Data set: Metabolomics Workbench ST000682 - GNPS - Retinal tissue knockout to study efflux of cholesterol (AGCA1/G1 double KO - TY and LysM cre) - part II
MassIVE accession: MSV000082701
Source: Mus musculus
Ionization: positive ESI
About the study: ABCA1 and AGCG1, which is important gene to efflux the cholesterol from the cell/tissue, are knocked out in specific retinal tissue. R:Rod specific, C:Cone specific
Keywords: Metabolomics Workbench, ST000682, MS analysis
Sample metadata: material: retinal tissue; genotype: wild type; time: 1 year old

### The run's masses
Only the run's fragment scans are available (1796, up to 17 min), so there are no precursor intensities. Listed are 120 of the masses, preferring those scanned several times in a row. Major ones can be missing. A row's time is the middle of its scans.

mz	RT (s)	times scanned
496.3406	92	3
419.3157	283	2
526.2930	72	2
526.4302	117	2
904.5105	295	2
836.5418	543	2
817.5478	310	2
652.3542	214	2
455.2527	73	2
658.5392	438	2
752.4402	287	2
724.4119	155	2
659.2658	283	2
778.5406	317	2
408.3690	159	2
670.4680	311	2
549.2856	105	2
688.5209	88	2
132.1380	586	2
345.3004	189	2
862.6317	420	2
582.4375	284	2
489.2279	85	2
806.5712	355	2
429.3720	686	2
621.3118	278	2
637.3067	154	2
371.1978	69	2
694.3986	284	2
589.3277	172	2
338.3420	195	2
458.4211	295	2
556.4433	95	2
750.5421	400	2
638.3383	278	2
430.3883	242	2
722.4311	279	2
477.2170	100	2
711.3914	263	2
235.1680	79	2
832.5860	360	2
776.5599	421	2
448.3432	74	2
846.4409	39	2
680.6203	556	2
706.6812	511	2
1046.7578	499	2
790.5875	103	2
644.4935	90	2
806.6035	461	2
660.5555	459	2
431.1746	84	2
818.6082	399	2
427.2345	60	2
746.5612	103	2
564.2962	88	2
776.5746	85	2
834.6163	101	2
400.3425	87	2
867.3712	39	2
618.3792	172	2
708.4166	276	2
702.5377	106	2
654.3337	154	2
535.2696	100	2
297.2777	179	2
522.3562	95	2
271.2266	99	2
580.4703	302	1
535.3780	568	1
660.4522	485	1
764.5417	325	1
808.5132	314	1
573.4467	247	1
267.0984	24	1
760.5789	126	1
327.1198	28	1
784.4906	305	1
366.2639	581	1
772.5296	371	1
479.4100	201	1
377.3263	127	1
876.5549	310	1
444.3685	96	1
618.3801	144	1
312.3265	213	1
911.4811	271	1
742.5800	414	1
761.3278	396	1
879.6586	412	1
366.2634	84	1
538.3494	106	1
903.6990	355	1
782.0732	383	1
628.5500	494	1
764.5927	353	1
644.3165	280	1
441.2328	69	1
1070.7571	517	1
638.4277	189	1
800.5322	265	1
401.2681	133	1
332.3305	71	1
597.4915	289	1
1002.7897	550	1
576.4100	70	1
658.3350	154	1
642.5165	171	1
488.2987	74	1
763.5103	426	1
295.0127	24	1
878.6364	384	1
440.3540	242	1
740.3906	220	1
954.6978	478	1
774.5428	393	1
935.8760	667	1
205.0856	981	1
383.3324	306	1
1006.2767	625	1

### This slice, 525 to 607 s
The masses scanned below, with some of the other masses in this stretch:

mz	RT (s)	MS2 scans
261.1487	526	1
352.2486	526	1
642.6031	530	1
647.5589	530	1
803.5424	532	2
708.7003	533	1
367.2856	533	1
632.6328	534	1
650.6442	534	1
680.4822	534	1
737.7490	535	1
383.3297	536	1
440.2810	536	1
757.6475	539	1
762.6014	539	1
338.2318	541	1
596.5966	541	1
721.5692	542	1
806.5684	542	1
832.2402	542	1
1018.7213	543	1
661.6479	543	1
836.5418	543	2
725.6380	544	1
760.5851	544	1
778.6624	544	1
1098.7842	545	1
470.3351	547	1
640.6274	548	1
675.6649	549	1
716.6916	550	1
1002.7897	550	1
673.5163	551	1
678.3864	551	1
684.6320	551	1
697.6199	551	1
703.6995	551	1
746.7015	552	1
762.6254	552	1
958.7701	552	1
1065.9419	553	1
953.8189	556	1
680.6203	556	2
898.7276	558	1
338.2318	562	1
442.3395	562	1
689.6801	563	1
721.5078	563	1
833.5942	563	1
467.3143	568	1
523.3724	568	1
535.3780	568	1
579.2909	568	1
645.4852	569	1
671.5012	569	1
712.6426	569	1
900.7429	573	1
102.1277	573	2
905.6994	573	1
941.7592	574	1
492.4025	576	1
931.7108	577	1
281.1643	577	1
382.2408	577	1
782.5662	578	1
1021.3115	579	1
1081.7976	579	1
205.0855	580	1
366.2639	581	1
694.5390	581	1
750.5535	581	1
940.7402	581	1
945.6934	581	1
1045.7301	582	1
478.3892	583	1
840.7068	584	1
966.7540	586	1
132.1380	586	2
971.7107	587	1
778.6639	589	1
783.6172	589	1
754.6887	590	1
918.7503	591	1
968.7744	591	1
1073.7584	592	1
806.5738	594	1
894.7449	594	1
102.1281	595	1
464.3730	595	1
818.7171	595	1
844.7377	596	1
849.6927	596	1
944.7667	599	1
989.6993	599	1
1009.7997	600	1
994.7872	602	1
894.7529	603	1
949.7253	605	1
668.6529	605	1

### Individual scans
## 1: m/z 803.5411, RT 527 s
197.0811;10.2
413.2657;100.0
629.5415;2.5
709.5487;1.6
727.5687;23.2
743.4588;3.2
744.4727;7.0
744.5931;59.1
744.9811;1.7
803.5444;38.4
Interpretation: Tentative composition C48H76NaO8+. This scan alone may not settle the call. Confidence 0.79.
Fragment ions:
  803.5444 C48H76NaO8+ (precursor)
  413.2657 C24H38NaO4+
  197.0811 C10H13O4+

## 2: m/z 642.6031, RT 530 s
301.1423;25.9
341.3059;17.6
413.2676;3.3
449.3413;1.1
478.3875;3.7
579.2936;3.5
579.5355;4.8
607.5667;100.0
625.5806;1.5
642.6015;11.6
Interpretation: C39H80NO5+; most likely C39H76O5 as [M+NH4]+. No structure assigned. Confidence 0.97. Class: Glycerolipids.
Fragment ions:
  642.6015 C39H80NO5+ (precursor)
  607.5667 C39H75O4+ (H2O + NH3 lost)
  579.5355 C37H71O4+
  341.3059 C21H41O3+

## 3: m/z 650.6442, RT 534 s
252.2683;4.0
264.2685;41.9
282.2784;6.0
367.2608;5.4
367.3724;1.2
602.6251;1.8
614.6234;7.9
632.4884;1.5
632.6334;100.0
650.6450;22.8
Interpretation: Cer 18:1;O2/24:0, C42H83NO3, [M+H]+; ceramide by its class-specific fragments.
Fragment ions:
  650.6450 C42H84NO3+ (precursor)
  632.6334 C42H82NO2+ (H2O lost)
  614.6234 C42H80NO+ (2 H2O lost)
  282.2784 C18H36NO+
  264.2685 C18H34N+
  252.2683 C17H34N+

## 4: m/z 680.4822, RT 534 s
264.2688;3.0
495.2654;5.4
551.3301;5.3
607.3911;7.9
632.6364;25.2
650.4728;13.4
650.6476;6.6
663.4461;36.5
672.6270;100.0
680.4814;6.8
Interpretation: Tentative composition C42H67NO4P+. This scan alone may not settle the call. Much of the strong signal is not assigned to this ion.

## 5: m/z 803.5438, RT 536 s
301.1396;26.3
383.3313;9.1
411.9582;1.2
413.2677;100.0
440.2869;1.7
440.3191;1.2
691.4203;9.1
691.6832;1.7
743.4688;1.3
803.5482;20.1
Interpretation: Tentative composition C48H76NaO8+. Confidence 0.84.
Fragment ions:
  803.5482 C48H76NaO8+ (precursor)
  691.4203 C40H60NaO8+
  383.3313 C27H43O+
  301.1396 C16H22NaO4+

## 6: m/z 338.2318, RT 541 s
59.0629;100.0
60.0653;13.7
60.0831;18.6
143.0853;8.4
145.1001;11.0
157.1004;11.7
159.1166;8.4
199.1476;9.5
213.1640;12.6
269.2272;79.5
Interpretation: Low-mass fragments fit 159.1166 C12H15+.

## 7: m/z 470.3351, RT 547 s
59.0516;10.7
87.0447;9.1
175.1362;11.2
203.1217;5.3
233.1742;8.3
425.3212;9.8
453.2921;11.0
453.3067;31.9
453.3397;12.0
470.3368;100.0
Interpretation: Low-mass fragments fit 87.0447 C4H7O2+.

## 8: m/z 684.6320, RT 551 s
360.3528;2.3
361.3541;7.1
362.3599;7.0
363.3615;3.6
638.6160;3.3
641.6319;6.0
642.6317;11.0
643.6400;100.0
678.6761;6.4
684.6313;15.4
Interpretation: Reads as inorganic or metal-containing ion. Confidence 0.65.

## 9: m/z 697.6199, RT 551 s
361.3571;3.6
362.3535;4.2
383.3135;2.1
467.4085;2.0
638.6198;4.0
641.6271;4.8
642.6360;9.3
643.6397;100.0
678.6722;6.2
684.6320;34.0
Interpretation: Reads as inorganic or metal-containing ion. Confidence 0.65.

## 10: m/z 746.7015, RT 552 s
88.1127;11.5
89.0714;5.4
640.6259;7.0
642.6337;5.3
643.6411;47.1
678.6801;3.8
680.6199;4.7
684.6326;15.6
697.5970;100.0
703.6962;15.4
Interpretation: Precursor loses HNCO to 703.6962. Low-mass fragments fit 89.0714 C3H9N2O+, 88.1127 C5H14N+.

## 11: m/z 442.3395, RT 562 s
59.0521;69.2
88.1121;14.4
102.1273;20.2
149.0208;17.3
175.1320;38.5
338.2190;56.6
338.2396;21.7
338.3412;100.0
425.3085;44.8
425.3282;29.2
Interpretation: Low-mass fragments fit 102.1273 C6H16N+, 88.1121 C5H14N+.

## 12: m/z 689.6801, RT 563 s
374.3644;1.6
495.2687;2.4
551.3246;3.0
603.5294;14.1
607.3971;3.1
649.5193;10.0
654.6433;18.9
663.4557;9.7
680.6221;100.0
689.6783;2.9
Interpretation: Reads as inorganic or metal-containing ion. Confidence 0.65.

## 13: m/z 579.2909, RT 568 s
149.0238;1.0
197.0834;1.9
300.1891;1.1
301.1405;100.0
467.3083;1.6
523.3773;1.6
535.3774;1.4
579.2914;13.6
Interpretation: Tentative composition C32H44NaO8+. This scan alone may not settle the call. Confidence 0.81.
Fragment ions:
  579.2914 C32H44NaO8+ (precursor)
  301.1405 C16H22NaO4+

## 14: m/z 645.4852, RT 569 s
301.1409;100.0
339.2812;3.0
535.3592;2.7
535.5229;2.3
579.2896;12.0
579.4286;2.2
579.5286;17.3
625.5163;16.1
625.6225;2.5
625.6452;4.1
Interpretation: Tentative formulas, best first: C38H65N2O6+, score 0.10.

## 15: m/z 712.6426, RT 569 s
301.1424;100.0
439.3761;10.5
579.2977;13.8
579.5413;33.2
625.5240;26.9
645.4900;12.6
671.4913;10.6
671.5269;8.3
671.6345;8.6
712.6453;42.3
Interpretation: Tentative composition C43H86NO6+. This scan alone may not settle the call.

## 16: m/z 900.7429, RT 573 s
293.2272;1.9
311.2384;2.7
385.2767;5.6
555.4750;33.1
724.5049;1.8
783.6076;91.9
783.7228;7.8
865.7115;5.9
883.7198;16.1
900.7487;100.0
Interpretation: Composition C59H98NO5+; not identified further. This scan alone may not settle the call.

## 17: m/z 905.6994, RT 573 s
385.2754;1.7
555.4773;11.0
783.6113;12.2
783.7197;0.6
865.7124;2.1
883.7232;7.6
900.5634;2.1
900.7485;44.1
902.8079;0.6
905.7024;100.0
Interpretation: Composition C59H94NaO5+; not identified further. Another ion of the same compound would help confirm this.

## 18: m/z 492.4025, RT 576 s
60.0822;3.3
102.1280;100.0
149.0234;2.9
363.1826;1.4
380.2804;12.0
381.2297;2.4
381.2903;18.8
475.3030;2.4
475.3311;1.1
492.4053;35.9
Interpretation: Tentative composition C30H54NO4+. Confidence 0.74.
Ranked candidates for C30H53NO4 [M+H]+:
  CCCCCCNC(=O)CCC(C)C1CCC2C3C(O)CC4CC(O)CCC4(C)C3CC(O)C12C (12%)
  CCCCCCNC(=O)CCC(C)C1CCC2C3C(O)C(O)C4CC(O)CCC4(C)C3CCC12C (in silico) (5%)
  not listed (83%)
Fragment ions:
  492.4053 C30H54NO4+ (precursor)
  380.2804 C22H38NO4+
  102.1280 C6H16N+

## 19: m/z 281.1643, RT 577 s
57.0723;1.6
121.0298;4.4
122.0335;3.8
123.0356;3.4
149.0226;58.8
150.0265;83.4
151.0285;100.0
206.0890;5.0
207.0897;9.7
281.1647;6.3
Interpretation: Tentative composition C16H23O4+. The selected precursor is its M+2 isotope peak.

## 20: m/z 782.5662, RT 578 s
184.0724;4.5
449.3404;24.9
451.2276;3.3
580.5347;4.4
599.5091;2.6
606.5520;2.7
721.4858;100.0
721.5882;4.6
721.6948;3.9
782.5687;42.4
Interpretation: Tentative composition C44H81NO8P+. This scan alone may not settle the call. Much of the strong signal is not assigned to this ion.

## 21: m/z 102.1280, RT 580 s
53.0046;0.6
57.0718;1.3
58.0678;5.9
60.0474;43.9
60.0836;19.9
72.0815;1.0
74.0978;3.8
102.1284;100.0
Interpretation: Tentative composition C6H16N+.

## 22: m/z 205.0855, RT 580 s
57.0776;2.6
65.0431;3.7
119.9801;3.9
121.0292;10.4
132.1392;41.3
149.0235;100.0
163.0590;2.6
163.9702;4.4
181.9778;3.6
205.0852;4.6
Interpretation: [M+H-H2O]+ of C12H14O4; a weak lead is Monobutyl phthalate, CCCCOC(=O)c1ccccc1C(=O)O or something close to it. Confidence 0.51. Class: Benzene and substituted derivatives. This scan alone may not settle the call.
Ranked candidates for C12H14O4 [M+H-H2O]+:
  Monobutyl phthalate, CCCCOC(=O)c1ccccc1C(=O)O (38%)
  not listed (62%)
Fragment ions:
  205.0852 C12H13O3+ (precursor)
  149.0235 C8H5O3+ (C4H8 lost)
  121.0292 C7H5O2+ (C5H8O lost)

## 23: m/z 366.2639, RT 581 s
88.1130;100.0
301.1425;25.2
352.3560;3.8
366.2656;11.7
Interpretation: Tentative composition C21H36NO4+. Confidence 0.77.
Ranked candidates for C21H32O4 [M+NH4]+:
  CC(=O)C1(O)CCC2C3CCC4CC(O)CCC4(C)C3C(=O)CC21C (26%)
  not listed (74%)
Fragment ions:
  366.2656 C21H36NO4+ (precursor)
  88.1130 C5H14N+

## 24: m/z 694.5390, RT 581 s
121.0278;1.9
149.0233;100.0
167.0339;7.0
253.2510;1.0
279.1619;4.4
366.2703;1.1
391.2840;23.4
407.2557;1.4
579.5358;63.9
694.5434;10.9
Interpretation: Composition C37H77NO8P+; not identified further. Confidence 0.90.
Fragment ions:
  694.5434 C37H77NO8P+ (precursor)
  167.0339 C8H7O4+
  149.0233 C8H5O3+

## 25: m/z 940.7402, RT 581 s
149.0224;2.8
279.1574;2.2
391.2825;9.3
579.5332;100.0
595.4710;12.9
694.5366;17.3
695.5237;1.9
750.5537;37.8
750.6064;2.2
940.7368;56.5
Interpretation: Tentative composition C61H98NO6+.
Fragment ions:
  940.7368 C61H98NO6+ (precursor)
  595.4710 C39H63O4+
  579.5332 C37H71O4+
  391.2825 C24H39O4+

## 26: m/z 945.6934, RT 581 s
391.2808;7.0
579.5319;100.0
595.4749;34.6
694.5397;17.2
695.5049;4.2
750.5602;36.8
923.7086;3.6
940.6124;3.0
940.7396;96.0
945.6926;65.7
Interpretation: Tentative composition C61H94NaO6+.
Fragment ions:
  945.6926 C61H94NaO6+ (precursor)
  595.4749 C39H63O4+
  579.5319 C35H72NaO4+
  391.2808 C22H40NaO4+

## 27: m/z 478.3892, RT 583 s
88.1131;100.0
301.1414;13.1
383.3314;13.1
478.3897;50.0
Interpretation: Tentative composition C29H52NO4+. Confidence 0.82. Class: Steroids and steroid derivatives. This scan alone may not settle the call.
Fragment ions:
  478.3897 C29H52NO4+ (precursor)
  383.3314 C27H43O+
  88.1131 C5H14N+

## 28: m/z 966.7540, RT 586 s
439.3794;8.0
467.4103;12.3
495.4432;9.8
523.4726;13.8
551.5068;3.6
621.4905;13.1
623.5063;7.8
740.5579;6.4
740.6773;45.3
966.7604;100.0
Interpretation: Tentative composition C63H100NO6+. Confidence 0.59.
Fragment ions:
  966.7604 C63H100NO6+ (precursor)
  740.6773 C45H90NO6+
  740.5579 C49H74NO4+
  467.4103 C29H55O4+
  439.3794 C27H51O4+

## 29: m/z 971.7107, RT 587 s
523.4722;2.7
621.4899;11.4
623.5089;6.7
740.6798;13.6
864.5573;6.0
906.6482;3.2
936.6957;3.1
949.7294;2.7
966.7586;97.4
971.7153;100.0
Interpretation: Tentative composition C63H96NaO6+. Another ion of the same compound would help confirm this.

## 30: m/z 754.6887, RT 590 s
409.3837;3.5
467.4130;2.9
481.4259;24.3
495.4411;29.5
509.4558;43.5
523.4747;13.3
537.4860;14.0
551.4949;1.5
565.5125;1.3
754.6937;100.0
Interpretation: Level 3: TG 43:0 | C46H88O6 | [M+NH4]+. Only the total of carbons and double bonds is known.
Fragment ions:
  754.6937 C46H92NO6+ (precursor)
  537.4860 C34H65O4+
  523.4747 C33H63O4+
  509.4558 C32H61O4+
  495.4411 C31H59O4+
  481.4259 C30H57O4+
  409.3837 C30H49+

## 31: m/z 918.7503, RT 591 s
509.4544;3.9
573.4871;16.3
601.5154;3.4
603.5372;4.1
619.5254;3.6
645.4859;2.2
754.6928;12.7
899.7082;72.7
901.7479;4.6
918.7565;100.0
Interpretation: Level 3: TG 56:9 | C59H96O6 | [M+NH4]+.
Fragment ions:
  918.7565 C59H100NO6+ (precursor)
  754.6928 C46H92NO6+
  603.5372 C39H71O4+
  573.4871 C37H65O4+
  509.4544 C32H61O4+

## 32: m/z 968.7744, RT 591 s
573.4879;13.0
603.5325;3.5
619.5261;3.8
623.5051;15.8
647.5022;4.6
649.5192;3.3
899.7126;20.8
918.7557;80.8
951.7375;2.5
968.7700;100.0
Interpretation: Tentative composition C63H102NO6+. This scan alone may not settle the call. Confidence 0.81.
Fragment ions:
  968.7700 C63H102NO6+ (precursor)
  918.7557 C59H100NO6+ (C4H2 lost)
  899.7126 C59H95O6+ (C4H7N lost)
  649.5192 C43H69O4+
  647.5022 C43H67O4+
  623.5051 C41H67O4+
  619.5261 C46H67+
  603.5325 C39H71O4+
  573.4879 C37H65O4+

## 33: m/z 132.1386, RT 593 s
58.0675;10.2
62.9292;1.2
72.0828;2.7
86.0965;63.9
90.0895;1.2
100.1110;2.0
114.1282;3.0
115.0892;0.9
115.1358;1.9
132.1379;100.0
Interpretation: C7H18NO+; most likely C7H17NO as [M+H]+. No structure assigned. Confidence 0.78. Class: Organonitrogen compounds.
Ranked candidates for C7H17NO [M+H]+:
  N-methyl-N-propylpropan-1-amine oxide, CCC[N+](C)([O-])CCC (in silico) (13%)
  not listed (87%)
Fragment ions:
  132.1379 C7H18NO+ (precursor)
  114.1282 C7H16N+ (H2O lost)
  86.0965 C5H12N+ (C2H6O lost)

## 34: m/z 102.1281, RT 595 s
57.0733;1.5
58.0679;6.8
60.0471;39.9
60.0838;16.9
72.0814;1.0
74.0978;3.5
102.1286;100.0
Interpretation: Tentative composition C6H16N+.

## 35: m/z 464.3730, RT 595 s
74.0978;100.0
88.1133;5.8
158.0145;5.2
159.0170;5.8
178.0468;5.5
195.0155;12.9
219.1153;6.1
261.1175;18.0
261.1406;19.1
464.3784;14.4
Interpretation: Tentative composition C28H50NO4+. This scan alone may not settle the call.

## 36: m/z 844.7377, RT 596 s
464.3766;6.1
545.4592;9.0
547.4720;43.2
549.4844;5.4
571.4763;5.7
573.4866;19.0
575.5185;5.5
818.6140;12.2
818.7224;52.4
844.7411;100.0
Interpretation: Composition C53H98NO6+; not identified further. Confidence 0.97. Class: Glycerolipids.
Fragment ions:
  844.7411 C53H98NO6+ (precursor)
  818.7224 C51H96NO6+ (C2H2 lost)
  573.4866 C37H65O4+
  547.4720 C35H63O4+
  545.4592 C35H61O4+

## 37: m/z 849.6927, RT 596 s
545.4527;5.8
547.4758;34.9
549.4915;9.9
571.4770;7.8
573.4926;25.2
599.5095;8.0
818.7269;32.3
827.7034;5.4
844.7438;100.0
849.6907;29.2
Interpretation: Tentative composition C53H94NaO6+. Another ion of the same compound would help confirm this. Much of the strong signal is not assigned to this ion.

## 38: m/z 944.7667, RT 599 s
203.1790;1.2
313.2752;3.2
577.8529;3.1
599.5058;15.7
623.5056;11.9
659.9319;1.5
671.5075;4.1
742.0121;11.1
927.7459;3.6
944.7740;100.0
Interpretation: triacylglycerol; TG 58:10; C61H98O6; [M+NH4]+.
Fragment ions:
  944.7740 C61H102NO6+ (precursor)
  927.7459 C61H99O6+ (NH3 lost)
  671.5075 C45H67O4+
  623.5056 C41H67O4+
  599.5058 C39H67O4+
  313.2752 C19H37O3+
  203.1790 C15H23+

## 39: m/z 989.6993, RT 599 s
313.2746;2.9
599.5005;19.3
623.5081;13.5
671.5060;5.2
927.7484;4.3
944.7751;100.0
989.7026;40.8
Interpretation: Tentative composition C63H98KO6+. Another ion of the same compound would help confirm this. Much of the strong signal is not assigned to this ion.

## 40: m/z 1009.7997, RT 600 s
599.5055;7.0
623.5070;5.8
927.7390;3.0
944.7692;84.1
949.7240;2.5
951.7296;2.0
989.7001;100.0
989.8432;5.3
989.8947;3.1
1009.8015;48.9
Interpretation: Tentative composition C65H105N2O6+. Another ion of the same compound would help confirm this.

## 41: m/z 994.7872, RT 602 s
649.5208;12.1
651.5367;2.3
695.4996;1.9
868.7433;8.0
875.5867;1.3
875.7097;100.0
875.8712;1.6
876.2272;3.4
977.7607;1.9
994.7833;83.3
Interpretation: Tentative composition C65H104NO6+.
Fragment ions:
  994.7833 C65H104NO6+ (precursor)
  868.7433 C55H98NO6+
  649.5208 C43H69O4+

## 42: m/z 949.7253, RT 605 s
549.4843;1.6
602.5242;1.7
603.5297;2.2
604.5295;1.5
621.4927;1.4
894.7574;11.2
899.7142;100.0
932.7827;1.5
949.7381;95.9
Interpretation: Tentative composition C61H98NaO6+.

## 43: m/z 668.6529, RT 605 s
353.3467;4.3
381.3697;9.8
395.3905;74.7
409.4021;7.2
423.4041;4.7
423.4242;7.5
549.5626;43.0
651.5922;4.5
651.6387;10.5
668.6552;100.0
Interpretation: Tentative formulas, best first: C42H86NO4+, score 0.36.

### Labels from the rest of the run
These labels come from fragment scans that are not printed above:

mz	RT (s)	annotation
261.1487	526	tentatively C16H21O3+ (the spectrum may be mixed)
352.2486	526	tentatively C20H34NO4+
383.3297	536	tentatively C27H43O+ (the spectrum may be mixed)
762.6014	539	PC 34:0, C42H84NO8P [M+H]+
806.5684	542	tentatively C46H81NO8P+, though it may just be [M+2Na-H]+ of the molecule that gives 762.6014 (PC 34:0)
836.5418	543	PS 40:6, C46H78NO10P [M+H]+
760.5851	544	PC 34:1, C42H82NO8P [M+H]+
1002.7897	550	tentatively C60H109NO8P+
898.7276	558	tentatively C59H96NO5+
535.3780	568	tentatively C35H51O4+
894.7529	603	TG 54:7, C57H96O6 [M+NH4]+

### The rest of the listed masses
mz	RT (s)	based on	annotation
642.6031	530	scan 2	probably C39H76O5 [M+NH4]+
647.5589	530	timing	probably [M+Na]+ of the molecule that gives 642.6031 (C39H76O5)
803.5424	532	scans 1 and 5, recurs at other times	tentatively C48H76NaO8+ (perhaps background, or a peak's tail)
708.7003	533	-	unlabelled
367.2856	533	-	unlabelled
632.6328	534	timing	probably [M+H-H2O]+ of the molecule that gives 650.6442 (Cer 18:1;O2/24:0)
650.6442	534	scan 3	Cer 18:1;O2/24:0, C42H83NO3 [M+H]+
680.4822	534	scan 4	tentatively C42H67NO4P+ (the spectrum may be mixed)
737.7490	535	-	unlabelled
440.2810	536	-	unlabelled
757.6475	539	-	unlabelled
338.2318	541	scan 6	unlabelled
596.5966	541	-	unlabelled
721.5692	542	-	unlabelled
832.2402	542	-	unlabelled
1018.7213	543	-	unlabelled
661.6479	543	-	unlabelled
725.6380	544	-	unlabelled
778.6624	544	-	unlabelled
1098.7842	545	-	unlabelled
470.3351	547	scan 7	unlabelled
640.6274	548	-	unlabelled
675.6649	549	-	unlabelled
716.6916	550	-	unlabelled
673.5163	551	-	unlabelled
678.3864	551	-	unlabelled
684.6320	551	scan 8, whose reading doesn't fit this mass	unlabelled
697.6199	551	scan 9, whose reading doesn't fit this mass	unlabelled
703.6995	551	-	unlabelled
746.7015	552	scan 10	unlabelled
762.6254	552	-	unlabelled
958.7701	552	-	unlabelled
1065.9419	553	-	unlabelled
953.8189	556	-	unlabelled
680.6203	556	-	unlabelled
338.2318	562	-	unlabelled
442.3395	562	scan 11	unlabelled
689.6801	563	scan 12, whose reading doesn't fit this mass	unlabelled
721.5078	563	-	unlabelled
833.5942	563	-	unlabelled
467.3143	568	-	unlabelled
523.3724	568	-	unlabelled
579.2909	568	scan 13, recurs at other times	tentatively C32H44NaO8+ (perhaps background, or a peak's tail)
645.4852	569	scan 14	unlabelled
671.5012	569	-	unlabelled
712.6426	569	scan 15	tentatively C43H86NO6+
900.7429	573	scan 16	probably C59H98NO5+
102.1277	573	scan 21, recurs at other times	tentatively C6H16N+ (perhaps background, or a peak's tail)
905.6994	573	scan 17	probably C59H94NaO5+
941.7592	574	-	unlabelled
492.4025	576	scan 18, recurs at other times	tentatively C30H54NO4+ (perhaps background, or a peak's tail)
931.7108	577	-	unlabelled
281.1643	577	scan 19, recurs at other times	perhaps an isotope peak of C16H23O4+ (perhaps background, or a peak's tail)
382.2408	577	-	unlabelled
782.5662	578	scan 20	tentatively C44H81NO8P+ (the spectrum may be mixed)
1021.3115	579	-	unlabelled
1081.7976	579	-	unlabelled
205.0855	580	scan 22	tentatively Monobutyl phthalate or an isomer, C12H14O4 [M+H-H2O]+, usually a lab contaminant
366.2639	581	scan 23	tentatively C21H36NO4+
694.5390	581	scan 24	C37H77NO8P+
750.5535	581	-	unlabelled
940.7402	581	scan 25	tentatively C61H98NO6+
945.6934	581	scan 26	tentatively C61H94NaO6+
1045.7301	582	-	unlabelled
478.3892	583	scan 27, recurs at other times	tentatively C29H52NO4+ (perhaps background, or a peak's tail)
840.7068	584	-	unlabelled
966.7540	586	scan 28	tentatively C63H100NO6+
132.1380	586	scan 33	probably C7H17NO [M+H]+
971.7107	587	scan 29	tentatively C63H96NaO6+
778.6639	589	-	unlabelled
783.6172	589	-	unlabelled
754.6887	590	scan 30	TG 43:0, C46H88O6 [M+NH4]+
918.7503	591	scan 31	TG 56:9, C59H96O6 [M+NH4]+
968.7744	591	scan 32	tentatively C63H102NO6+
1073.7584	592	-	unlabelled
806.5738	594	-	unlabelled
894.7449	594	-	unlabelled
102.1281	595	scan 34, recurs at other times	tentatively C6H16N+ (perhaps background, or a peak's tail)
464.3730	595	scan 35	tentatively C28H50NO4+
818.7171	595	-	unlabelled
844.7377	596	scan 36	C53H98NO6+
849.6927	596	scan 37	tentatively C53H94NaO6+ (the spectrum may be mixed)
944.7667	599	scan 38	TG 58:10, C61H98O6 [M+NH4]+
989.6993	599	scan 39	tentatively C63H98KO6+ (the spectrum may be mixed)
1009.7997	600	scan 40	tentatively C65H105N2O6+
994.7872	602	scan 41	tentatively C65H104NO6+
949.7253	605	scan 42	tentatively C61H98NaO6+
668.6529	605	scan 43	unlabelled

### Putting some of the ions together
- At 530 s, 2 masses probably come from one molecule, C39H76O5: 642.6031 [M+NH4]+ and 647.5589 [M+Na]+.
- At 534 s, 2 masses probably come from one molecule, Cer 18:1;O2/24:0 (C42H83NO3): 650.6442 [M+H]+ and 632.6328 [M+H-H2O]+.